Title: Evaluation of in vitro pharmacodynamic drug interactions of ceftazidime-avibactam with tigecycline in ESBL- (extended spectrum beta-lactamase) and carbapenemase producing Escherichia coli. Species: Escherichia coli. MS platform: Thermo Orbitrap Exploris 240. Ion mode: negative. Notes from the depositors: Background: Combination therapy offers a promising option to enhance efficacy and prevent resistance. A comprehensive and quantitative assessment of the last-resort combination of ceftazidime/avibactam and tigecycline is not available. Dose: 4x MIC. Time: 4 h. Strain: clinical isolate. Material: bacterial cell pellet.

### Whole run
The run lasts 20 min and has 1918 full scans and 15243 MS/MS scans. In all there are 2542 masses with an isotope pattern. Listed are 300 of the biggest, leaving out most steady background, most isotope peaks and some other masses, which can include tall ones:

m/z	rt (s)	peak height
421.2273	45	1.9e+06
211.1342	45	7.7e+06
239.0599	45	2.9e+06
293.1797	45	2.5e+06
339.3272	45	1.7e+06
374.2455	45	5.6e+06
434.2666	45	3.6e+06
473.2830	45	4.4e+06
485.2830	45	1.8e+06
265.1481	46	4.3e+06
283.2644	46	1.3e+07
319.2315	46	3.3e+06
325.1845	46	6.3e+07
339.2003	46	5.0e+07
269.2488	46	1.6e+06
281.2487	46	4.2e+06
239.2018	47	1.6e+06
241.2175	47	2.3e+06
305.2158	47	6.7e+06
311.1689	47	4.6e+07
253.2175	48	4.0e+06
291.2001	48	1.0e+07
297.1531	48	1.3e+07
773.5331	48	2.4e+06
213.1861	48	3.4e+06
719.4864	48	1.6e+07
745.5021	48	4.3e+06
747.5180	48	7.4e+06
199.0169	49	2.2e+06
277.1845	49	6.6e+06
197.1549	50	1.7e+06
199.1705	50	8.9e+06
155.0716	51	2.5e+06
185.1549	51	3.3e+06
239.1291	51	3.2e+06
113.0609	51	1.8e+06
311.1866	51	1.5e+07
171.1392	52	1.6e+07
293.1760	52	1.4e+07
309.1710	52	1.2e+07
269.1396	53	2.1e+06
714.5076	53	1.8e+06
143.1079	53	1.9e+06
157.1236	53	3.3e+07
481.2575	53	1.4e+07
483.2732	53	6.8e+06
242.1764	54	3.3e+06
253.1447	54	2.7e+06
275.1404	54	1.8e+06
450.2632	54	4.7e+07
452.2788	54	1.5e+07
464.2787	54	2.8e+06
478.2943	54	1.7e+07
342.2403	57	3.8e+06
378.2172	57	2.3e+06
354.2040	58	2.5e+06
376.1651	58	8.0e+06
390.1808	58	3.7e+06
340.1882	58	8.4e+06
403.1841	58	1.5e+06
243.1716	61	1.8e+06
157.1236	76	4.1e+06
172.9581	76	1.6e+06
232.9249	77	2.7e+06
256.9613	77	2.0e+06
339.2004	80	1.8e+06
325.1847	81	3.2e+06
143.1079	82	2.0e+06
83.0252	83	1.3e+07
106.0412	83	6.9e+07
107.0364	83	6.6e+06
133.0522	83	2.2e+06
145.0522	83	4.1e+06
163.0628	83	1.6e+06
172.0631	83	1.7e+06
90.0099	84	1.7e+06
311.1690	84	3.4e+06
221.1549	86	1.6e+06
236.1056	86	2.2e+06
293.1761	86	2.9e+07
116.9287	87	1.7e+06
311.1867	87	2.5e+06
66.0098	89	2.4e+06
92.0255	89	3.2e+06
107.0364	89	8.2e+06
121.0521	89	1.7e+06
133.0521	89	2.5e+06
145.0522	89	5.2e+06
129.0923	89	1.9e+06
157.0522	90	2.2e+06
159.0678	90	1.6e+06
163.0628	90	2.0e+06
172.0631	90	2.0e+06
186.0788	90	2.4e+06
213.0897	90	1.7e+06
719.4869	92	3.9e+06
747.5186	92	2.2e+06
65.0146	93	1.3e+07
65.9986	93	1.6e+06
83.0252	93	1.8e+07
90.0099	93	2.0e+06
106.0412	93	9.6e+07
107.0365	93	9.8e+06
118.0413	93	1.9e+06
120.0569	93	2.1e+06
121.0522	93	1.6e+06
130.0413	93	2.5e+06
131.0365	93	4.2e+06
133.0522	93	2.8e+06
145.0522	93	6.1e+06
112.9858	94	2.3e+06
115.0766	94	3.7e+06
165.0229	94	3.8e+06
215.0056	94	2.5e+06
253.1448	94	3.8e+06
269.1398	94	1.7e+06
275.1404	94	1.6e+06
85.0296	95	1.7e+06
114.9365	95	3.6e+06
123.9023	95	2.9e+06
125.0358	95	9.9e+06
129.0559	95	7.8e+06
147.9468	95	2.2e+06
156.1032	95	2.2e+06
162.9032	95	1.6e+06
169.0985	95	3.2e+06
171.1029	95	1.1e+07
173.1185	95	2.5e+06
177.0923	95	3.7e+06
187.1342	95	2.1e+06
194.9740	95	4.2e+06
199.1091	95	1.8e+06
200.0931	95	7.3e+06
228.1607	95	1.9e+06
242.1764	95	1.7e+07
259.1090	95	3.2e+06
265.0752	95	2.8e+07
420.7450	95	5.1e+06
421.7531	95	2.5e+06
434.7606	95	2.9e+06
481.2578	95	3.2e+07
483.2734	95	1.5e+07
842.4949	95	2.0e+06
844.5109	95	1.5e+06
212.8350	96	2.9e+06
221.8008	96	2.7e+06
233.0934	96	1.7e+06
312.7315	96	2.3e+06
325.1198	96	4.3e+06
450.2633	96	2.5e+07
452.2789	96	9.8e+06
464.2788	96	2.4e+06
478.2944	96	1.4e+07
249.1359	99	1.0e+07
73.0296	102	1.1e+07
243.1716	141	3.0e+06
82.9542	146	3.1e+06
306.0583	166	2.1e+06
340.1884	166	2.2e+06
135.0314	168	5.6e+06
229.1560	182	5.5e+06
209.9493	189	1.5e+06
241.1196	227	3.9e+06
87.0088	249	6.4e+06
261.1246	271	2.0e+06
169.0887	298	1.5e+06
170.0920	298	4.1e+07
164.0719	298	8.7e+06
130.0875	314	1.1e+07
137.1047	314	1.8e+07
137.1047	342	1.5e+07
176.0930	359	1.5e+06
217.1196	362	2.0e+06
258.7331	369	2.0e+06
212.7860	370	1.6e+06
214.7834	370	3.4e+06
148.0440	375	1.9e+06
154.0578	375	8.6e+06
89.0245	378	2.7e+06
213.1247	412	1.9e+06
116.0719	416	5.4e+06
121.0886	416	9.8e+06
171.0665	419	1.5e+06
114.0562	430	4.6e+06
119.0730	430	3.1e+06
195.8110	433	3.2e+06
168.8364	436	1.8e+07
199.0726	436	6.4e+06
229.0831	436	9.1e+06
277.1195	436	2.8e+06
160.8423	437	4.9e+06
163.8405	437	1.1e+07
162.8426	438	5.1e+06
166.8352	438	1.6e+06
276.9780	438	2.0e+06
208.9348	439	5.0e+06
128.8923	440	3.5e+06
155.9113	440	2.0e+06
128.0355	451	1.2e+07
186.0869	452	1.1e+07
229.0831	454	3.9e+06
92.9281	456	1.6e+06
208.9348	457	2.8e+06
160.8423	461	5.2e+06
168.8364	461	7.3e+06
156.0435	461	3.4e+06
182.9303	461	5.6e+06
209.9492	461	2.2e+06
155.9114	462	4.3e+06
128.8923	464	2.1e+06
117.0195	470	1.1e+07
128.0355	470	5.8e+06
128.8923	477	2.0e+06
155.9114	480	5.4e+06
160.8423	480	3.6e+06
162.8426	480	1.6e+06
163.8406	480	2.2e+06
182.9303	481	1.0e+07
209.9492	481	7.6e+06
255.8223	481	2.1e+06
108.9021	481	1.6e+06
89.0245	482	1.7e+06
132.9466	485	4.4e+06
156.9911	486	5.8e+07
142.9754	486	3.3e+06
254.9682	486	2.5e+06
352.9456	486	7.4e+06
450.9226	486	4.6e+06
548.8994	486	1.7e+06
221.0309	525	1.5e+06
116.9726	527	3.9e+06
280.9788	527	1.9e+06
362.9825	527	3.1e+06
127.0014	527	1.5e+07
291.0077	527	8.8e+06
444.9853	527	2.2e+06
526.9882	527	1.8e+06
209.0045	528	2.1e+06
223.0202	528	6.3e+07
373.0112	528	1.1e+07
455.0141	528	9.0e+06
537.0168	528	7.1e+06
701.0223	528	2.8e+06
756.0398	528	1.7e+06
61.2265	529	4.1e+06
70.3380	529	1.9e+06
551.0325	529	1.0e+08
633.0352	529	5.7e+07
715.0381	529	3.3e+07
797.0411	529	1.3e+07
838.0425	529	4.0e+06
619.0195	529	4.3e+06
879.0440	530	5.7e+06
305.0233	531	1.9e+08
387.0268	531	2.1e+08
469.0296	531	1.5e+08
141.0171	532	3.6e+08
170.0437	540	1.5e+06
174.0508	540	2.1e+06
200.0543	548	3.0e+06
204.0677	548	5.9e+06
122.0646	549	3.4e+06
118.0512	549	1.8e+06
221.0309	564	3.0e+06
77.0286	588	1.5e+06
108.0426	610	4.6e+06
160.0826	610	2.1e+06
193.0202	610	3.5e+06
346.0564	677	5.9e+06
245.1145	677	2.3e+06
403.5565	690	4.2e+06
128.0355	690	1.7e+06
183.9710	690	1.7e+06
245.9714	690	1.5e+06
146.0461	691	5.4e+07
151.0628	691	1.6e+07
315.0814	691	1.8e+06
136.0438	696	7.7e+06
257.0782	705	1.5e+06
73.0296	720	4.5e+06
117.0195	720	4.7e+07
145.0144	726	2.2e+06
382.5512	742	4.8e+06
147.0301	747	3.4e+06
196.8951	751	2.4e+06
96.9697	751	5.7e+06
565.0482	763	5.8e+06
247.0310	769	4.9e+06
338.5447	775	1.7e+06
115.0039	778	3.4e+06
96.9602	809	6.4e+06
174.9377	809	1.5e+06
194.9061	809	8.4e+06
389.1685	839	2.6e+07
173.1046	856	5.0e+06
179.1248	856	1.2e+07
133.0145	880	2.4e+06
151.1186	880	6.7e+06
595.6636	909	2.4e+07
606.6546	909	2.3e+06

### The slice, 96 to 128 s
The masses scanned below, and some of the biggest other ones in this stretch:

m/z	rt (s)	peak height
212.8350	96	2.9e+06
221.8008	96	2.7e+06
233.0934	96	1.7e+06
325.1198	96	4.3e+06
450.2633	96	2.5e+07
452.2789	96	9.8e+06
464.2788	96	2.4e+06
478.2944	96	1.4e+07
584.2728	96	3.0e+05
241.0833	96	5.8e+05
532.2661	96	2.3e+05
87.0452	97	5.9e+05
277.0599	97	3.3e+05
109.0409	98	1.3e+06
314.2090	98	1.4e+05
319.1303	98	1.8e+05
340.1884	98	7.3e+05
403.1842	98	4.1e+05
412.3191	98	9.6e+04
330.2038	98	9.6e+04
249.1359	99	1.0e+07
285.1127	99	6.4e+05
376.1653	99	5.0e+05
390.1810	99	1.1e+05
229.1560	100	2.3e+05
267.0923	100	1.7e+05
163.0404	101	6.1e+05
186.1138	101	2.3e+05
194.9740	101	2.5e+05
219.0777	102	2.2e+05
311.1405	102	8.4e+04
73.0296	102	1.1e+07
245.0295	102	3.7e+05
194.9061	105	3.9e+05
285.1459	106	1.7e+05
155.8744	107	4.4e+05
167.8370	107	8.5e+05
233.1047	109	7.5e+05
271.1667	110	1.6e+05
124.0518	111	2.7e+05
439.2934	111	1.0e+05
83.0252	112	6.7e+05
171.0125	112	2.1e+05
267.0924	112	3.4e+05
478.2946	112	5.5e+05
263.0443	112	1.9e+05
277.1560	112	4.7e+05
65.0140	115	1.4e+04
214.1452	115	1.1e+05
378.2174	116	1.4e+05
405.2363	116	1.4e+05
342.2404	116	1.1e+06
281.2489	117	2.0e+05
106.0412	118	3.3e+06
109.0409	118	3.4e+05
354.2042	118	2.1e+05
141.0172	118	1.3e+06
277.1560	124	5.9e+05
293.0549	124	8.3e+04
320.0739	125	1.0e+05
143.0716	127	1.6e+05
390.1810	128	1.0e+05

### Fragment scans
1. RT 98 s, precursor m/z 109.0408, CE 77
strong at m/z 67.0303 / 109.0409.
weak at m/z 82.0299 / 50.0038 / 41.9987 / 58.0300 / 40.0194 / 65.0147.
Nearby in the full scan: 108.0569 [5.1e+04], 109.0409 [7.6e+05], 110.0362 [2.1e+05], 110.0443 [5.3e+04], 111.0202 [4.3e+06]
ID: Ion C5H5N2O-, likely [M-H]- of C5H6N2O; structure open.
Fragment ions:
40.0194 C2H2N- (C3H3NO lost)
41.9987 CNO- (C4H5N lost)
50.0038 C3N- (C2H5NO lost)
65.0147 C3HN2- (C2H4O lost)
67.0303 C3H3N2- (C2H2O lost)
82.0299 C4H4NO- (HCN lost)
109.0409 C5H5N2O- (precursor)
Candidates for C5H6N2O [M-H]-, with the chance of each:
N-[(Z)-2-cyanoethenyl]acetamide, CC(=O)NC=CC#N, p=0.31
N-(1-cyanoethenyl)acetamide, C=C(C#N)NC(C)=O, p=0.08
other, p=0.61

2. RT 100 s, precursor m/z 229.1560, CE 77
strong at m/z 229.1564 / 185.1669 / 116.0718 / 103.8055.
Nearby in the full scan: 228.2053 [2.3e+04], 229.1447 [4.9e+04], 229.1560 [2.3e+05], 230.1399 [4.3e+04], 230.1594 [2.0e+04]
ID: Ion C11H21N2O3-, likely [M-H]- of C11H22N2O3; structure open. Class: Carboxylic acids and derivatives.
Fragment ions:
116.0718 C5H10NO2-
185.1669 C10H21N2O- (CO2 lost)
229.1564 C11H21N2O3- (precursor)
Candidates for C11H22N2O3 [M-H]-, with the chance of each:
Leucylvaline, CC(C)CC(N)C(=O)NC(C(=O)O)C(C)C, p=0.27
H-Ile-Val-OH, CCC(C)C(N)C(=O)NC(C(=O)O)C(C)C, p=0.12
other, p=0.61

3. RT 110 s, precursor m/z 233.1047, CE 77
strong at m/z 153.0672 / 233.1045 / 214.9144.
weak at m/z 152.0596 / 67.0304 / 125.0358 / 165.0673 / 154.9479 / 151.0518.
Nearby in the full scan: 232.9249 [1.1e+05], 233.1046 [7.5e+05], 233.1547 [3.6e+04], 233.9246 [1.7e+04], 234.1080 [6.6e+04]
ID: Level 3: C11H14N4O2 | [M-H]- | Cyclo(his-pro) or isomer | O=C1NC(Cc2cnc[nH]2)C(=O)N2CCCC12. Class: Carboxylic acids and derivatives.
Fragment ions:
67.0304 C3H3N2-
125.0358 C5H5N2O2-
151.0518 C7H7N2O2- (C4H6N2 lost)
152.0596 C7H8N2O2-•
153.0672 C7H9N2O2- (C4H4N2 lost)
165.0673 C8H9N2O2- (C3H4N2 lost)
233.1045 C11H13N4O2- (precursor)

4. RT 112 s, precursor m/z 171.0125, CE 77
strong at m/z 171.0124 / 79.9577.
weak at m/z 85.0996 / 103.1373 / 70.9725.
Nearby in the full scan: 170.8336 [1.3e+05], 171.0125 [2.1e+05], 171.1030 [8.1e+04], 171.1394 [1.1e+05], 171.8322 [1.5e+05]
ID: Ion C7H7O3S-, likely [M-H]- of C7H8O3S; structure open.
Candidates for C7H8O3S [M-H]-, with the chance of each:
p-Toluenesulfonic acid, Cc1ccc(S(=O)(=O)O)cc1, p=0.48
Phenylmethanesulfonic acid, O=S(=O)(O)Cc1ccccc1, p=0.16
2-Methylbenzenesulfonic acid, Cc1ccccc1S(=O)(=O)O, p=0.08
other, p=0.28

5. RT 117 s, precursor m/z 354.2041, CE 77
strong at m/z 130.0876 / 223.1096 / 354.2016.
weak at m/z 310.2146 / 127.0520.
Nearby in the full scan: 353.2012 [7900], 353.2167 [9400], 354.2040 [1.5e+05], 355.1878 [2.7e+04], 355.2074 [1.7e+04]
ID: Composition C17H28N3O5-; not identified further.
Fragment ions:
127.0520 C5H7N2O2-
130.0876 C6H12NO2-
223.1096 C11H15N2O3-
310.2146 C16H28N3O3- (CO2 lost)
354.2016 C17H28N3O5- (precursor)

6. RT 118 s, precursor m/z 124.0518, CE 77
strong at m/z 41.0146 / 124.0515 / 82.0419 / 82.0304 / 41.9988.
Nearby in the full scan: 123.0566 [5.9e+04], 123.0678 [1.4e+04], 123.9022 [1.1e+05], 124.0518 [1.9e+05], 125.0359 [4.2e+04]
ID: Composition C5H6N3O-; not identified further.
Fragment ions:
41.9988 CNO- (C4H6N2 lost)
82.0304 C4H4NO- (CH2N2 lost)
82.0419 C3H4N3- (C2H2O lost)
124.0515 C5H6N3O- (precursor)

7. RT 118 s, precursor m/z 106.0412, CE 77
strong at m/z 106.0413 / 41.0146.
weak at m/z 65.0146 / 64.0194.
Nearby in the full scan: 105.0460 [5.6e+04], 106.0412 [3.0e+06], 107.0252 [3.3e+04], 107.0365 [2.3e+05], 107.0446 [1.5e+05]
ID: Ion C5H4N3-, likely [M-H]- of C5H5N3; structure open.
Fragment ions:
64.0194 C4H2N- (CH2N2 lost)
65.0146 C3HN2- (C2H3N lost)
106.0413 C5H4N3- (precursor)
Candidates for C5H5N3 [M-H]-, with the chance of each:
5-ethynyl-1H-imidazol-2-amine, C#Cc1cnc(N)[nH]1, p=0.11
CC(CC#N)=NC#N (in silico), p=0.04
other, p=0.85

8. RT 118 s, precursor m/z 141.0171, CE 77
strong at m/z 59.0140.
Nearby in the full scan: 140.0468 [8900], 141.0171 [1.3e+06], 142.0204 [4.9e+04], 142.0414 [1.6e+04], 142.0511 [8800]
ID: Tentative composition C4H6NaO4-. Another ion of the same compound would help confirm this.
Fragment ions:
59.0140 C2H3O2- (C2H3NaO2 lost)

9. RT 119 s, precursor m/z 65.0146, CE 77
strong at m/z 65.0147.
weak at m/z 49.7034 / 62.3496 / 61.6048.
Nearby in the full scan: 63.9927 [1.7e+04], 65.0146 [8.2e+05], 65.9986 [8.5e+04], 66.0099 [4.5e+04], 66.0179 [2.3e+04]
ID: Composition C3HN2-; not identified further. This scan alone may not settle the call.

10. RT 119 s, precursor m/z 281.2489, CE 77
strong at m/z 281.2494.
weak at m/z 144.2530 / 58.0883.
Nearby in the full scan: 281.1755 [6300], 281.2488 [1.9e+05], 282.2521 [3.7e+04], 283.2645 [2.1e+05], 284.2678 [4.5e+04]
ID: Tentative composition C18H33O2-. This scan alone may not settle the call.

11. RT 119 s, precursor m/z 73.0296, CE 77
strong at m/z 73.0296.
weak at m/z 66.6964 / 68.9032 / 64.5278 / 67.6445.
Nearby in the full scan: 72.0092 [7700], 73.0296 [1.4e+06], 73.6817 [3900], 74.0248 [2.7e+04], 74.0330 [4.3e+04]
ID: Composition C3H5O2-; not identified further. This scan alone may not settle the call.

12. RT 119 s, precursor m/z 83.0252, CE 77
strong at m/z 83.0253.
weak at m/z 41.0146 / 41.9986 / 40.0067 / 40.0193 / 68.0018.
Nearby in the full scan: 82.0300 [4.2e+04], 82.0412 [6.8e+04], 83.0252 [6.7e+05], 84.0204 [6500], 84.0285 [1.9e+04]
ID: Composition C3H3N2O-; not identified further.
Fragment ions:
40.0193 C2H2N- (HNCO lost)
41.9986 CNO- (C2H3N lost)
68.0018 C2N2O-•
83.0253 C3H3N2O- (precursor)

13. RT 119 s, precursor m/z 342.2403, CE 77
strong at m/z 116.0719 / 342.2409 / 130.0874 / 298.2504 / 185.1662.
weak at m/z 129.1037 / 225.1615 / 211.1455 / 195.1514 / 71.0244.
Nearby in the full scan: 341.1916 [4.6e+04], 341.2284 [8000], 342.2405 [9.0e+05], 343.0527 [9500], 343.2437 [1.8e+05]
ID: Ion C17H32N3O4-, likely [M-H]- of C17H33N3O4; structure open.
Fragment ions:
71.0244 C2H3N2O-
116.0719 C5H10NO2-
129.1037 C6H13N2O-
130.0874 C6H12NO2-
185.1662 C10H21N2O-
195.1514 C11H19N2O-
211.1455 C11H19N2O2-
225.1615 C12H21N2O2-
298.2504 C16H32N3O2- (CO2 lost)
342.2409 C17H32N3O4- (precursor)

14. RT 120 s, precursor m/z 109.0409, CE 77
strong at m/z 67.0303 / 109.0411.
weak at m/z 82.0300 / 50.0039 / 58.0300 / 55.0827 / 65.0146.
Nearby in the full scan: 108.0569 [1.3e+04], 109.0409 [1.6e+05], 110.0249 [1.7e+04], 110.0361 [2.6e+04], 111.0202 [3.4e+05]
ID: Ion C5H5N2O-, likely [M-H]- of C5H6N2O; structure open.
Fragment ions:
50.0039 C3N- (C2H5NO lost)
67.0303 C3H3N2- (C2H2O lost)
82.0300 C4H4NO- (HCN lost)
109.0411 C5H5N2O- (precursor)
Candidates for C5H6N2O [M-H]-, with the chance of each:
N-[(Z)-2-cyanoethenyl]acetamide, CC(=O)NC=CC#N, p=0.36
N-(1-cyanoethenyl)acetamide, C=C(C#N)NC(C)=O, p=0.12
1-Acetylimidazole, CC(=O)n1ccnc1, p=0.04
other, p=0.48

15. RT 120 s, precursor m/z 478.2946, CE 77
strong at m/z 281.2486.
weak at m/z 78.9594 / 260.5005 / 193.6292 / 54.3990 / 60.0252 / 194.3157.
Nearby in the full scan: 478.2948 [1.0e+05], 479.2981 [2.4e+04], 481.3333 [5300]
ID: Probably LPE 18:1, C23H46NO7P, as [M-H]-.
Fragment ions:
78.9594 O3P-
281.2486 C18H33O2-

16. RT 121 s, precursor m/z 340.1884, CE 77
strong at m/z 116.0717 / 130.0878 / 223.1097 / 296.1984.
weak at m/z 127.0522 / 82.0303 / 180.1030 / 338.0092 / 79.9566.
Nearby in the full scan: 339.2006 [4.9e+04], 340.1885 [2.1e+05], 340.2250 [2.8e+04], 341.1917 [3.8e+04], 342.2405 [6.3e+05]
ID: Composition C16H26N3O5-; not identified further.
Fragment ions:
82.0303 C4H4NO-
116.0717 C5H10NO2-
127.0522 C5H7N2O2-
130.0878 C6H12NO2-
180.1030 C10H14NO2-
223.1097 C11H15N2O3-
296.1984 C15H26N3O3- (CO2 lost)

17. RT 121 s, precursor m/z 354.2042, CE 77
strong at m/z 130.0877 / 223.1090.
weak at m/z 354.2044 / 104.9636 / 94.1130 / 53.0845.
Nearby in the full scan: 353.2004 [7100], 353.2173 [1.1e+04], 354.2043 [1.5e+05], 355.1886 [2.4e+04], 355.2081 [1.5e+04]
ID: Composition C17H28N3O5-; not identified further. This scan alone may not settle the call.
Fragment ions:
130.0877 C6H12NO2-
223.1090 C11H15N2O3-
354.2044 C17H28N3O5- (precursor)

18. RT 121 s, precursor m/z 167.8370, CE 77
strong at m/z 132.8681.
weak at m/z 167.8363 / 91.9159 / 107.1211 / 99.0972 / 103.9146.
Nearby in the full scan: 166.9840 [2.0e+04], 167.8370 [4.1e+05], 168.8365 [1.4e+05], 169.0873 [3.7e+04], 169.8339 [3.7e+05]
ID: Reads as inorganic or metal-containing ion.

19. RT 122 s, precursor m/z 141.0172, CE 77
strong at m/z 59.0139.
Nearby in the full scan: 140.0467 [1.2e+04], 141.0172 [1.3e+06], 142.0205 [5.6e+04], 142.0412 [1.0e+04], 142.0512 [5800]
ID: Tentative composition C4H6NaO4-. Another ion of the same compound would help confirm this.
Fragment ions:
59.0139 C2H3O2- (C2H3NaO2 lost)

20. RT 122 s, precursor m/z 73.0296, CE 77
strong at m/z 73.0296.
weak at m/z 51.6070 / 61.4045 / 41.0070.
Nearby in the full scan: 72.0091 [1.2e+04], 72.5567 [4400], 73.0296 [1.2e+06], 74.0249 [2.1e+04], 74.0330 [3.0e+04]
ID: Composition C3H5O2-; not identified further. This scan alone may not settle the call.

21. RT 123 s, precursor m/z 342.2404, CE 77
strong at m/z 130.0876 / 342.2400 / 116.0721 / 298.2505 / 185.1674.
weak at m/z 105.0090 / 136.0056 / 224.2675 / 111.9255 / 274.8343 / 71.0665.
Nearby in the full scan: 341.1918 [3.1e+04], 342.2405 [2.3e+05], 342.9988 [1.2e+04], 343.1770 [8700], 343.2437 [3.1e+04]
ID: Ion C17H32N3O4-, likely [M-H]- of C17H33N3O4; structure open. Class: Polypeptides.
Fragment ions:
116.0721 C5H10NO2-
130.0876 C6H12NO2-
298.2505 C16H32N3O2- (CO2 lost)
342.2400 C17H32N3O4- (precursor)

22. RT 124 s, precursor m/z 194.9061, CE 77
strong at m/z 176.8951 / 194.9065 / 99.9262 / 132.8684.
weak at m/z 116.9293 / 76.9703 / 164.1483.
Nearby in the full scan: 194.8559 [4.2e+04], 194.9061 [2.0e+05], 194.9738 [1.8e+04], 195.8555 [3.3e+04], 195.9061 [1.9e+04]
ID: Reads as inorganic or metal-containing ion.

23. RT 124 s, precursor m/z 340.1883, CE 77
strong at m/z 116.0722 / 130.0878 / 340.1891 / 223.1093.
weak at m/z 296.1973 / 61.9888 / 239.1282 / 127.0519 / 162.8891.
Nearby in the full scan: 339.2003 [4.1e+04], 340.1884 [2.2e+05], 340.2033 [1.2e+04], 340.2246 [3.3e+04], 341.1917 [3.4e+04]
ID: Composition C16H26N3O5-; not identified further.
Fragment ions:
116.0722 C5H10NO2-
127.0519 C5H7N2O2-
130.0878 C6H12NO2-
223.1093 C11H15N2O3-
239.1282 C11H17N3O3-•
340.1891 C16H26N3O5- (precursor)

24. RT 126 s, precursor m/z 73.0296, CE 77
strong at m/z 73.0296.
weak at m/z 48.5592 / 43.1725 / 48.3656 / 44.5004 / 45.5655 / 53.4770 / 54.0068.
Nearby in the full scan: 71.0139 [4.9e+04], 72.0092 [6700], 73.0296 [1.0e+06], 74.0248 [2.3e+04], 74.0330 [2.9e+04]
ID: Composition C3H5O2-; not identified further. This scan alone may not settle the call.

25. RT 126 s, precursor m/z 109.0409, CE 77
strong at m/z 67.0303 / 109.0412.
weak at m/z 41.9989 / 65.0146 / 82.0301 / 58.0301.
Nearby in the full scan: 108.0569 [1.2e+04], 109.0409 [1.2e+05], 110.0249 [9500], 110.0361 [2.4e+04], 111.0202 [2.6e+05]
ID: Ion C5H5N2O-, likely [M-H]- of C5H6N2O; structure open.
Fragment ions:
41.9989 CNO- (C4H5N lost)
65.0146 C3HN2- (C2H4O lost)
67.0303 C3H3N2- (C2H2O lost)
82.0301 C4H4NO- (HCN lost)
109.0412 C5H5N2O- (precursor)
Candidates for C5H6N2O [M-H]-, with the chance of each:
N-(1-cyanoethenyl)acetamide, C=C(C#N)NC(C)=O, p=0.09
1-(1H-pyrazol-4-yl)ethanone, CC(=O)c1cn[nH]c1, p=0.09
other, p=0.82

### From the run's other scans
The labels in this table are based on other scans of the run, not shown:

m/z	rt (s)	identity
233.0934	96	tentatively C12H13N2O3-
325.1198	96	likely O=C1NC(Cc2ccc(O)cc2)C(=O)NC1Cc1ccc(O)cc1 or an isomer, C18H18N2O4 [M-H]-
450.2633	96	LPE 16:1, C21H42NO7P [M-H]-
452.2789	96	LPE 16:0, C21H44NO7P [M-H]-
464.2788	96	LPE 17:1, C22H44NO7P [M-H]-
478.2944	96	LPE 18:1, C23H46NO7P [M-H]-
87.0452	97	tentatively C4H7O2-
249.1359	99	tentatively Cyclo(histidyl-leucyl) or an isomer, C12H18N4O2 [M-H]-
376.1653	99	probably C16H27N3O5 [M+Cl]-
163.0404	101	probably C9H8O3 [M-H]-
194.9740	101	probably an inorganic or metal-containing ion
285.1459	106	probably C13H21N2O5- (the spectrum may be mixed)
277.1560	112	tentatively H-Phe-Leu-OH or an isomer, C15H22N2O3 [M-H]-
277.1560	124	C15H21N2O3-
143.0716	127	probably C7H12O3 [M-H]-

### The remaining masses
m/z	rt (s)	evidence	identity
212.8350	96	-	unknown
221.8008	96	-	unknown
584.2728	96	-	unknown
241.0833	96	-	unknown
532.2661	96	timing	probably [M-H+CH3COONa]- of the molecule that gives 450.2633 (LPE 16:1)
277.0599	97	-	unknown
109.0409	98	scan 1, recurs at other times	probably C5H6N2O [M-H]- (perhaps background, or a peak's tail)
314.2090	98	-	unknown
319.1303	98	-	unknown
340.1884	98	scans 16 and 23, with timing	probably [M-H]- of the molecule that gives 376.1653 (C16H27N3O5)
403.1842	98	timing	probably [M+NO3]- of the molecule that gives 376.1653 (C16H27N3O5)
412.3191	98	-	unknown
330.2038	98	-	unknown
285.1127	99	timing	probably [M+Cl]- of the molecule that gives 249.1359 (tentatively Cyclo(histidyl-leucyl) or an isomer)
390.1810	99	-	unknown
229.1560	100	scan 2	probably C11H22N2O3 [M-H]-
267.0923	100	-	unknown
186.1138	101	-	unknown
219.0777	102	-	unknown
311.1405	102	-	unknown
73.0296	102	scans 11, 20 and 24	probably C3H5O2-
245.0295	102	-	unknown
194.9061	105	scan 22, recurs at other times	probably an inorganic or metal-containing ion (perhaps background, or a peak's tail)
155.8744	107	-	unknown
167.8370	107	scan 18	probably an inorganic or metal-containing ion
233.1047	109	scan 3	tentatively Cyclo(his-pro) or an isomer, C11H14N4O2 [M-H]-
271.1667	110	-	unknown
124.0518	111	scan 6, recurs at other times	C5H6N3O- (perhaps background, or a peak's tail)
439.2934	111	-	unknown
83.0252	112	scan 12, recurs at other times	C3H3N2O- (perhaps background, or a peak's tail)
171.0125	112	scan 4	probably C7H8O3S [M-H]-
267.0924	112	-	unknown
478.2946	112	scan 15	likely LPE 18:1, C23H46NO7P [M-H]-
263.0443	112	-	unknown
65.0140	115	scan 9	probably C3HN2-
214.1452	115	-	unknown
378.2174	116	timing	probably [M+Cl]- of the molecule that gives 342.2404 (C17H33N3O4)
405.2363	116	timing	probably [M+NO3]- of the molecule that gives 342.2404 (C17H33N3O4)
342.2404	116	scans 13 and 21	probably C17H33N3O4 [M-H]-
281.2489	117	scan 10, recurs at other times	tentatively C18H33O2- (perhaps background, or a peak's tail)
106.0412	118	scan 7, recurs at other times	probably C5H5N3 [M-H]- (perhaps background, or a peak's tail)
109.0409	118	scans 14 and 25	probably C5H6N2O [M-H]-
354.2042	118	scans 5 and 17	C17H28N3O5-
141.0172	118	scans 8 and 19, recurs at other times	tentatively C4H6NaO4- (perhaps background, or a peak's tail)
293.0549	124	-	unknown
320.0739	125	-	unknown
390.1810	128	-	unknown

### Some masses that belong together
- At 96 s, 2 masses probably come from one molecule, LPE 16:1 (C21H42NO7P): 450.2633 [M-H]- and 532.2661 [M-H+CH3COONa]-.
- At 99 s, 2 masses probably come from one molecule, tentatively Cyclo(histidyl-leucyl) or an isomer (C12H18N4O2): 249.1359 [M-H]- and 285.1127 [M+Cl]-.
- At 99 s, 3 masses probably come from one molecule, C16H27N3O5: 376.1653 [M+Cl]-, 340.1884 [M-H]- and 403.1842 [M+NO3]-.
- At 116 s, 3 masses probably come from one molecule, C17H33N3O4: 342.2404 [M-H]-, 378.2174 [M+Cl]- and 405.2363 [M+NO3]-.